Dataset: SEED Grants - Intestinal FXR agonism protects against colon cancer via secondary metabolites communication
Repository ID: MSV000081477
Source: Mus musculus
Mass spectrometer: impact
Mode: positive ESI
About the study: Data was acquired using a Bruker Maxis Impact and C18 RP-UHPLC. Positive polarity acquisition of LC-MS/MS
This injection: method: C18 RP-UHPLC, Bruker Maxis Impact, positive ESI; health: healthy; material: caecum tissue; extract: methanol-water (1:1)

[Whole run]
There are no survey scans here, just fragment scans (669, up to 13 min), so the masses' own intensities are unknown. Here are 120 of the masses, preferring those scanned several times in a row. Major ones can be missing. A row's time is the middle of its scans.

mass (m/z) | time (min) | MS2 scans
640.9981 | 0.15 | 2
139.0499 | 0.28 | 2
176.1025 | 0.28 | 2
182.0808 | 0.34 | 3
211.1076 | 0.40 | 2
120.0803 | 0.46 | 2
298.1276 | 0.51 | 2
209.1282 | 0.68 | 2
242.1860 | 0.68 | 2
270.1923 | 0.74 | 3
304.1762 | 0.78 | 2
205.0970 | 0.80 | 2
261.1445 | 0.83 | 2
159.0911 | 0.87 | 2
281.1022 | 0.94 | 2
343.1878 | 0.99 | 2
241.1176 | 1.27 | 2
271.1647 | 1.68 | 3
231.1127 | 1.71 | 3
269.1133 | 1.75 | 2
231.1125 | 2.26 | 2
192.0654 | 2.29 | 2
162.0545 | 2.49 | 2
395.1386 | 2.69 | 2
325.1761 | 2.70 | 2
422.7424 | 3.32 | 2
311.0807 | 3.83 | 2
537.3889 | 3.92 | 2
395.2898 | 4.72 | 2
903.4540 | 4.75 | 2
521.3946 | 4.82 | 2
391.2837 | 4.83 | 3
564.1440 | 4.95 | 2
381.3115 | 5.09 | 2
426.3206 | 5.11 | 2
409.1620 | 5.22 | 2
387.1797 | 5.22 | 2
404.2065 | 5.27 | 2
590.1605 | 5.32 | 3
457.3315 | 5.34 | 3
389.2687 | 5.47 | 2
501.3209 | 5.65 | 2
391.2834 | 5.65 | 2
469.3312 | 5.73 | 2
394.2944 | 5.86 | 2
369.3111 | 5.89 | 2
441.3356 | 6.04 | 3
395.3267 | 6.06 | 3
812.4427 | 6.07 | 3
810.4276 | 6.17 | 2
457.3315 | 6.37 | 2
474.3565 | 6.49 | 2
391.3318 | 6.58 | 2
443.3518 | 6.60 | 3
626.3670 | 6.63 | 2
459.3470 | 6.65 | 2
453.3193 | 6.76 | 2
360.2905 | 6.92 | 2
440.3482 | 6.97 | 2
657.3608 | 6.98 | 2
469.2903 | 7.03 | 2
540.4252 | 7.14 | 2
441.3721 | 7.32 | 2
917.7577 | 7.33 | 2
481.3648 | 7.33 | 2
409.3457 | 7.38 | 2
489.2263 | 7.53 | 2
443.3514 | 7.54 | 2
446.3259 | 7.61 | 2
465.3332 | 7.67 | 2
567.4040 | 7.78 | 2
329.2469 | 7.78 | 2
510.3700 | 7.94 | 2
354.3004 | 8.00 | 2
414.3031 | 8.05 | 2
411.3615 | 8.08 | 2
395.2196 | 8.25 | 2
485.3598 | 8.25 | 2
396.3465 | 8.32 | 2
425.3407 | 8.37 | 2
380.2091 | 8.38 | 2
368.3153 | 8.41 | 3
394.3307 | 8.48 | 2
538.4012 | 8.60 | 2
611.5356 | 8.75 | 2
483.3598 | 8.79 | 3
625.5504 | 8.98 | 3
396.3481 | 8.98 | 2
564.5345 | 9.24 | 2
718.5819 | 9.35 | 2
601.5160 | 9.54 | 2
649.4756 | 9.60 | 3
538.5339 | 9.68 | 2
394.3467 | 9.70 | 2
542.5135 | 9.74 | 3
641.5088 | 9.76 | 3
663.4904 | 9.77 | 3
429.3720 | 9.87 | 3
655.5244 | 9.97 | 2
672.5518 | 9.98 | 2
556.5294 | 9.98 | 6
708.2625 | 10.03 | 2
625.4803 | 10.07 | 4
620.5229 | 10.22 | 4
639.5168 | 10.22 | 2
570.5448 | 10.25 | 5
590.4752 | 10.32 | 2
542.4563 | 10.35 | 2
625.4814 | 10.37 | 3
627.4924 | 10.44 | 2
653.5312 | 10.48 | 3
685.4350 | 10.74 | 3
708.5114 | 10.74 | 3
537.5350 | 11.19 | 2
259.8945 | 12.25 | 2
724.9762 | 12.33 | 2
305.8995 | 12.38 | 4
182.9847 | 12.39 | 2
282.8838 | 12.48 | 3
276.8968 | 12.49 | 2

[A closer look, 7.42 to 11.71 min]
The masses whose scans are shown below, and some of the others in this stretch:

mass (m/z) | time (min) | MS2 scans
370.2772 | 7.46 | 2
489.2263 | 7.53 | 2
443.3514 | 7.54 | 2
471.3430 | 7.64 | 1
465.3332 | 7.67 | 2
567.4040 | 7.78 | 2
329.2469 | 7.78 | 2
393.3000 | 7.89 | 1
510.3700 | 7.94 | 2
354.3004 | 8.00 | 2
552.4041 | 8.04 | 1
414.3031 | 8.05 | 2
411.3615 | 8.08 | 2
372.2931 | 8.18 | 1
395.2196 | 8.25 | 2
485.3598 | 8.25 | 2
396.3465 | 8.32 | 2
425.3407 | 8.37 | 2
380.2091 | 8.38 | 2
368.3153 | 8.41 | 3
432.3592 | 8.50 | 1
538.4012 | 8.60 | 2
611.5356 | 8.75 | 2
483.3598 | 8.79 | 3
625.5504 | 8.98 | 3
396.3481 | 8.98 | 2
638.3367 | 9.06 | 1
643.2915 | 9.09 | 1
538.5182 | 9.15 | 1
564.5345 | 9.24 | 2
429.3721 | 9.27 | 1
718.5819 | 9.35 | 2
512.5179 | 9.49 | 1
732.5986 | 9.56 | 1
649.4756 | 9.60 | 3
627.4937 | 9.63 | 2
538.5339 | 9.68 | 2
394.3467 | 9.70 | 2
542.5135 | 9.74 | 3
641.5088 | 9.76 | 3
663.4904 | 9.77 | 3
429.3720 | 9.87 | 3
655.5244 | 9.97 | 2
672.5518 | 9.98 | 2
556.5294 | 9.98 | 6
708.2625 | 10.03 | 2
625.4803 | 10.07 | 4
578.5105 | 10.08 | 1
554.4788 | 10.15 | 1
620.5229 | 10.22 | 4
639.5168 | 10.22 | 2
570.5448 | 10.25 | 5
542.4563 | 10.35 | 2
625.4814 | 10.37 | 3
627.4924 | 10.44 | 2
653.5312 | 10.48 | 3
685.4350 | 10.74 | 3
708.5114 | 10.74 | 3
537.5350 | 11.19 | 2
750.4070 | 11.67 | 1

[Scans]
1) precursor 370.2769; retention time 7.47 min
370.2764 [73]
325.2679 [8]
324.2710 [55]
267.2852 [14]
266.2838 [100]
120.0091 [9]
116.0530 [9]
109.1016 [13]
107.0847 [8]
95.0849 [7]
Ion C21H40NO2S+, likely [M+H]+ of C21H39NO2S; structure open. (p = 0.81).
Possible structures for C21H39NO2S [M+H]+ (probability):
0.20 CCCCCCCCC=CCCCCCCCC1NC(C(=O)O)CS1 (in silico)
0.03 CCCCCC=CCC=CCCCCCCCCNC(CS)C(=O)O
0.77 something else
Annotated peaks:
m/z 95.0849 C7H11+
m/z 107.0847 C8H11+
m/z 109.1016 C8H13+
m/z 116.0530 C5H10NS+
m/z 266.2838 C18H36N+ (loss of C3H4O2S)
m/z 324.2710 C20H38NS+ (loss of CH2O2)
m/z 370.2764 precursor

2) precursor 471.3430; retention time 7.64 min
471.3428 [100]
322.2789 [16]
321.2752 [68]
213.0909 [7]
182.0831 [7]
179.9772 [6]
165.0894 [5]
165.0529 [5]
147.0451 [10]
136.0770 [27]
No formula scored well. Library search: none.

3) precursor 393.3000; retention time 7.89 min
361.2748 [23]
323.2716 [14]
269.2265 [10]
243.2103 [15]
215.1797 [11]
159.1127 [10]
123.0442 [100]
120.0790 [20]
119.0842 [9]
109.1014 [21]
Small ions: 159.1127 C7H15N2O2+, 123.0442 C7H7O2+, 109.1014 C8H13+. No formula scored well. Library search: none.

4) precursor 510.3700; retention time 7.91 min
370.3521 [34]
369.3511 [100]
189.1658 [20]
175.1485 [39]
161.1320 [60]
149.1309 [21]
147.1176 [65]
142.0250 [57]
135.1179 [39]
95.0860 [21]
Tentatively CC(C)CCCC(C)C1CCC2C3CC=C4CC(OP(=O)(O)OCCN)CCC4(C)C3CCC12C (C29H52NO4P, [M+H]+). (p = 0.56). Likely class: Steroids and steroid derivatives.
Possible structures for C29H52NO4P [M+H]+ (probability):
0.56 CC(C)CCCC(C)C1CCC2C3CC=C4CC(OP(=O)(O)OCCN)CCC4(C)C3CCC12C
0.04 CC(C)CCCC(C)C1CCC2C3CC=C4CC(NCCOP(=O)(O)O)CCC4(C)C3CCC12C (in silico)
0.40 something else
Annotated peaks:
m/z 95.0860 C7H11+
m/z 161.1320 C12H17+
m/z 175.1485 C13H19+
m/z 369.3511 C27H45+ (loss of C2H8NO4P)

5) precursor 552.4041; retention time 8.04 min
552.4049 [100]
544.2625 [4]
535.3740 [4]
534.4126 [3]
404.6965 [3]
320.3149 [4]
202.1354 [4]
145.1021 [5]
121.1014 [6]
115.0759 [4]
Ion formula probably C35H54NO4+.

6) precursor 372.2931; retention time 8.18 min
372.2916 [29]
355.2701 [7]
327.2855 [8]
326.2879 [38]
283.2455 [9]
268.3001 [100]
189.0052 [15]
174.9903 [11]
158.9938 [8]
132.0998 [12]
Ion formula probably C21H42NO2S+. (p = 0.80).
Possible structures for C21H41NO2S [M+H]+ (probability):
0.16 2-(octadec-9-enylamino)-3-sulfanylpropanoic acid, CCCCCCCCC=CCCCCCCCCNC(CS)C(=O)O
0.84 something else
Annotated peaks:
m/z 268.3001 C18H38N+ (loss of C3H4O2S)
m/z 283.2455 C18H35S+ (loss of C3H7NO2)
m/z 326.2879 C20H40NS+ (loss of CH2O2)
m/z 372.2916 precursor

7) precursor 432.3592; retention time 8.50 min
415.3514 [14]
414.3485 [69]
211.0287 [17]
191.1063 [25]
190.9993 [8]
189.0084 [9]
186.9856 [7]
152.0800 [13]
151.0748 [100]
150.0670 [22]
Losses from the precursor: H2O to 414.3485. Formula candidates: C24H51NO3P+, score 0.47; C26H46N3O2+, score 0.20. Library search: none.

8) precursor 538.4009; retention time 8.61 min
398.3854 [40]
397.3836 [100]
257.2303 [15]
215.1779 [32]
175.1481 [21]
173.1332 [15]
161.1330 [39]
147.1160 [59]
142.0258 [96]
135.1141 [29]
[M+H]+ of C31H56NO4P; a weak lead is CCC(CCC(C)C1CCC2C3CC=C4CC(OP(=O)(O)OCCN)CCC4(C)C3CCC12C)C(C)C or something close to it. (p = 0.61).
Possible structures (probability):
0.22 CCC(CCC(C)C1CCC2C3CC=C4CC(OP(=O)(O)OCCN)CCC4(C)C3CCC12C)C(C)C as [M+H]+
0.18 C=COP(=O)(OCC)OC1CCC2(C)C(=CCC3C2CCC2(C)C(C(C)CCCC(C)C)CCC32)C1 as [M+NH4]+
0.60 something else
Annotated peaks:
m/z 142.0258 C2H9NO4P+
m/z 147.1160 C11H15+
m/z 161.1330 C12H17+
m/z 175.1481 C13H19+
m/z 397.3836 C29H49+ (loss of C2H8NO4P)

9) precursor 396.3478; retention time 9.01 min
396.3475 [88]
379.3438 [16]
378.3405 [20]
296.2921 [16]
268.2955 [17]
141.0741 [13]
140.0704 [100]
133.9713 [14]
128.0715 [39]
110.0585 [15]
Ion formula probably C24H46NO3+.

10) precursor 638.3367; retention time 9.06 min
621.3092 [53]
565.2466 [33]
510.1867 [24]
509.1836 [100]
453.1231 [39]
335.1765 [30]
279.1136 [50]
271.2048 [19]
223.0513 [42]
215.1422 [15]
Tentatively CC(C)(C)c1ccc(OP2OCC3(CO2)COP(=O)(Oc2ccc(C(C)(C)C)cc2C(C)(C)C)OC3)c(C(C)(C)C)c1 (C33H50O7P2, [M+NH4]+). (p = 0.54).
Possible structures for C33H50O7P2 [M+NH4]+ (probability):
0.54 CC(C)(C)c1ccc(OP2OCC3(CO2)COP(=O)(Oc2ccc(C(C)(C)C)cc2C(C)(C)C)OC3)c(C(C)(C)C)c1
0.46 something else
Annotated peaks:
m/z 215.1422 C15H19O+
m/z 223.0513 C11H12O3P+
m/z 271.2048 C19H27O+
m/z 279.1136 C15H20O3P+
m/z 335.1765 C19H28O3P+
m/z 453.1231 C21H27O7P2+ (loss of C12H27N)
m/z 509.1836 C25H35O7P2+ (loss of C8H19N)
m/z 565.2466 C29H43O7P2+ (loss of C4H11N)
m/z 621.3092 C33H51O7P2+ (loss of NH3)

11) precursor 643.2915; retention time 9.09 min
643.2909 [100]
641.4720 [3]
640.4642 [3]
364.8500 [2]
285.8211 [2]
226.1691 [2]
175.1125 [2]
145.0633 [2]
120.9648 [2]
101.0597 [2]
Comes out with scan 10, and the two masses fit one molecule, C33H50O7P2, as [M+NH4]+ there and [M+Na]+ here. So this ion is probably C33H50NaO7P2+.

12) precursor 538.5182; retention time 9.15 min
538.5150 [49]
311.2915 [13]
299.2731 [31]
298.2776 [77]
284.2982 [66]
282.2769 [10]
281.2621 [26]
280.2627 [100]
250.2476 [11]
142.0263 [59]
Composition C34H68NO3+; not identified further. A better scan would help confirm this. Much of the strong signal is not assigned to this ion.

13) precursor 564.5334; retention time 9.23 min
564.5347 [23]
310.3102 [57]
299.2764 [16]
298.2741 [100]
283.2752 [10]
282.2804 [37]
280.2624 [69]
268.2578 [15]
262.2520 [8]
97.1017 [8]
Ion formula probably C36H70NO3+. (p = 0.88).
Annotated peaks:
m/z 97.1017 C7H13+
m/z 262.2520 C18H32N+
m/z 280.2624 C18H34NO+
m/z 298.2741 C18H36NO2+
m/z 310.3102 C20H40NO+
m/z 564.5347 precursor

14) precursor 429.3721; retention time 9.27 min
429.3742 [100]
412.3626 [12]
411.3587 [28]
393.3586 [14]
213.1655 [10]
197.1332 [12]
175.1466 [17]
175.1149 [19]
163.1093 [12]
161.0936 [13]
Ion formula probably C29H49O2+.

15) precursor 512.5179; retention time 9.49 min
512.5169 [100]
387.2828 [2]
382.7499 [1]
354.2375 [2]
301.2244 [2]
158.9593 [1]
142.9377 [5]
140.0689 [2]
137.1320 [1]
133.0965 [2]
Small ions: 137.1320 C10H17+, 133.0965 C5H13N2O2+. No formula scored well. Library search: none.

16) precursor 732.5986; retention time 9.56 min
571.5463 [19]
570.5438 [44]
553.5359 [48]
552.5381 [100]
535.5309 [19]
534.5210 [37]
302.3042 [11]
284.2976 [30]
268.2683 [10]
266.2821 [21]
Composition C41H82NO9+; not identified further.

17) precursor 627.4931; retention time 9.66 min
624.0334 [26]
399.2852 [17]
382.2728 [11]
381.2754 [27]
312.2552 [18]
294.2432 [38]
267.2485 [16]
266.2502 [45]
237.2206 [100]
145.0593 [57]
Ion C35H67N2O7+, likely [M+H]+ of C35H66N2O7; structure open. A better scan would help confirm this. (p = 0.92).
Possible structures for C35H66N2O7 [M+H]+ (probability):
0.09 NAGlySer 14:0/16:0, CCCCCCCCCCCCCC(=O)OC(CCCCCCCC)CCCCCCC(=O)NCC(=O)NC(CO)C(=O)O
0.04 CC(C)CCCCCCCCCCC(=O)OC(CCCCCCCCCCC(C)C)CC(=O)NCC(=O)NC(CO)C(=O)O (in silico)
0.04 CCCCCCCCCCCCCCC(=O)OC(CCCCCCC)CCCCCCC(=O)NCC(=O)NC(CO)C(=O)O
0.04 CCCCCCCCCCCCCC(=O)OC(CCCCCCCCCCCCC)CC(=O)NCC(=O)NC(CO)C(=O)O (in silico)
0.79 something else
Annotated peaks:
m/z 237.2206 C16H29O+
m/z 294.2432 C18H32NO2+
m/z 312.2552 C21H32N2+•
m/z 381.2754 C21H37N2O4+
m/z 399.2852 C21H39N2O5+

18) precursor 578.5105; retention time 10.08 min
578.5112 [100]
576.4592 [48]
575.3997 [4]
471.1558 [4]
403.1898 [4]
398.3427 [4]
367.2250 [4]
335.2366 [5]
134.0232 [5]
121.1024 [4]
Composition C34H69NNaO4+; not identified further. Another ion of the same compound would help confirm this.

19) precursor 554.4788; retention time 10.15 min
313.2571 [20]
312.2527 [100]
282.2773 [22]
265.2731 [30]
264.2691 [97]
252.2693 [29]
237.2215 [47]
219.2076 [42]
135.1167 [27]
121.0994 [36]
Ion formula probably C33H64NO5+. A better scan would help confirm this. (p = 0.77).
Annotated peaks:
m/z 135.1167 C10H15+
m/z 237.2215 C16H29O+
m/z 264.2691 C18H34N+
m/z 312.2527 C18H34NO3+

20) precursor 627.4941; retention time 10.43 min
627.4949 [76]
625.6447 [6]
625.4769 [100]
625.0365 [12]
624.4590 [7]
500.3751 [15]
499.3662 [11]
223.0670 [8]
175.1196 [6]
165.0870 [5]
Formula candidates: C35H67N2O7+, score 0.09. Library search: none.

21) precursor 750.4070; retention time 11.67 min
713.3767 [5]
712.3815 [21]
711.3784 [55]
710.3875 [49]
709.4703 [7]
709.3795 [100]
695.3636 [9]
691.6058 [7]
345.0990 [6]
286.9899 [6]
Formula candidates: C39H60NO13+, score 0.10. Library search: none.

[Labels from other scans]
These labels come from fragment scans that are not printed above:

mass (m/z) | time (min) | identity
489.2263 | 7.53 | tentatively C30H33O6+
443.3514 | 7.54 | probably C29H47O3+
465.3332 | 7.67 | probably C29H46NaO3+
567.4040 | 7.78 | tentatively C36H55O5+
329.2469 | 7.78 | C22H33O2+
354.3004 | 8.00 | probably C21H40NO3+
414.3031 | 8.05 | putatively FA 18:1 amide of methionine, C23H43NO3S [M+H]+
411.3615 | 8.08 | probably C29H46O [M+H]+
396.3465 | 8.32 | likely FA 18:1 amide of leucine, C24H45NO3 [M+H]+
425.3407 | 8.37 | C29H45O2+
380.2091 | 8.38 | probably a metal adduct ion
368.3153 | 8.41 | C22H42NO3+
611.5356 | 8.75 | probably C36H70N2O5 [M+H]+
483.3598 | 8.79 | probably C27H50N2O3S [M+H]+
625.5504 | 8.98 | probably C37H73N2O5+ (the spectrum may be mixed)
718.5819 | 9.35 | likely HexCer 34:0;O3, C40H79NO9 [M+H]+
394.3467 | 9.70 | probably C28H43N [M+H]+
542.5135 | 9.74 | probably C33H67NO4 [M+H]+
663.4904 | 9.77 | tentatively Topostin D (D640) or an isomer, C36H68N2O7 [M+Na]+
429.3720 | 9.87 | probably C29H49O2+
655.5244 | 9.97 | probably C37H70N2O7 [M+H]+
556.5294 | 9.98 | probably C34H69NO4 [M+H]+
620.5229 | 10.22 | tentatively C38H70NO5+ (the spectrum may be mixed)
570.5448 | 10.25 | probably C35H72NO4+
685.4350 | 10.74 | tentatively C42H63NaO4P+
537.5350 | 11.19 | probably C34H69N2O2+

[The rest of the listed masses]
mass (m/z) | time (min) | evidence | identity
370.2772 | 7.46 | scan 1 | probably C21H39NO2S [M+H]+
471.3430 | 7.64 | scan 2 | not assigned
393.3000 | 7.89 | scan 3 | not assigned
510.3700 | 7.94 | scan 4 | tentatively CC(C)CCCC(C)C1CCC2C3CC=C4CC(OP(=O)(O)OCCN)CCC4(C)C3CCC12C, C29H52NO4P [M+H]+
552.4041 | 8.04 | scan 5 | tentatively C35H54NO4+
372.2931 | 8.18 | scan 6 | tentatively C21H42NO2S+
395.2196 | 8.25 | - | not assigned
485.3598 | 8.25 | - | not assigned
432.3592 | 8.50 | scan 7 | not assigned
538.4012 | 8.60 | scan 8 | tentatively CCC(CCC(C)C1CCC2C3CC=C4CC(OP(=O)(O)OCCN)CCC4(C)C3CCC12C)C(C)C or an isomer, C31H56NO4P [M+H]+
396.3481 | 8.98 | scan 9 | tentatively C24H46NO3+
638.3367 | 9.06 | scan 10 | tentatively CC(C)(C)c1ccc(OP2OCC3(CO2)COP(=O)(Oc2ccc(C(C)(C)C)cc2C(C)(C)C)OC3)c(C(C)(C)C)c1, C33H50O7P2 [M+NH4]+, usually a lab contaminant
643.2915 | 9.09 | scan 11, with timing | probably [M+Na]+ of the molecule that gives 638.3367 (C33H50O7P2), usually a lab contaminant
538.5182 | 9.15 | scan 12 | probably C34H68NO3+ (the spectrum may be mixed)
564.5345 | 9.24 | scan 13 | tentatively C36H70NO3+
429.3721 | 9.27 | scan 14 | tentatively C29H49O2+
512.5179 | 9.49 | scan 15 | not assigned
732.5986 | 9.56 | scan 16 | probably C41H82NO9+
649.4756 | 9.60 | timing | probably [M+Na]+ of the molecule that gives 627.4937 (C35H66N2O7)
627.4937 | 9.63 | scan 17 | probably C35H66N2O7 [M+H]+
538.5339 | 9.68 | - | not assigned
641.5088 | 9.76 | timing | probably [M+H]+ of the molecule that gives 663.4904 (tentatively Topostin D (D640) or an isomer)
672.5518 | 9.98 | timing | probably [M+NH4]+ of the molecule that gives 655.5244 (C37H70N2O7)
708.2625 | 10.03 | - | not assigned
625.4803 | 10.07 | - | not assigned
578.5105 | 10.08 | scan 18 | probably C34H69NNaO4+
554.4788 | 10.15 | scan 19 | tentatively C33H64NO5+
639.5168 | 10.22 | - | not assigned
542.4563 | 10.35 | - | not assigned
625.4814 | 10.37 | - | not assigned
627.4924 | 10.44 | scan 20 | not assigned
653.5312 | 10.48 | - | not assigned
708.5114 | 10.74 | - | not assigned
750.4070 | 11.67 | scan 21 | not assigned

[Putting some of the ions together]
- At 9.06 min, 2 masses probably come from one molecule, tentatively CC(C)(C)c1ccc(OP2OCC3(CO2)COP(=O)(Oc2ccc(C(C)(C)C)cc2C(C)(C)C)OC3)c(C(C)(C)C)c1 (C33H50O7P2), usually a lab contaminant: 638.3367 [M+NH4]+ and 643.2915 [M+Na]+.
- At 9.63 min, 2 masses probably come from one molecule, C35H66N2O7: 627.4937 [M+H]+ and 649.4756 [M+Na]+.
- At 9.77 min, 2 masses probably come from one molecule, tentatively Topostin D (D640) or an isomer (C36H68N2O7): 663.4904 [M+Na]+ and 641.5088 [M+H]+.
- At 9.97 min, 2 masses probably come from one molecule, C37H70N2O7: 655.5244 [M+H]+ and 672.5518 [M+NH4]+.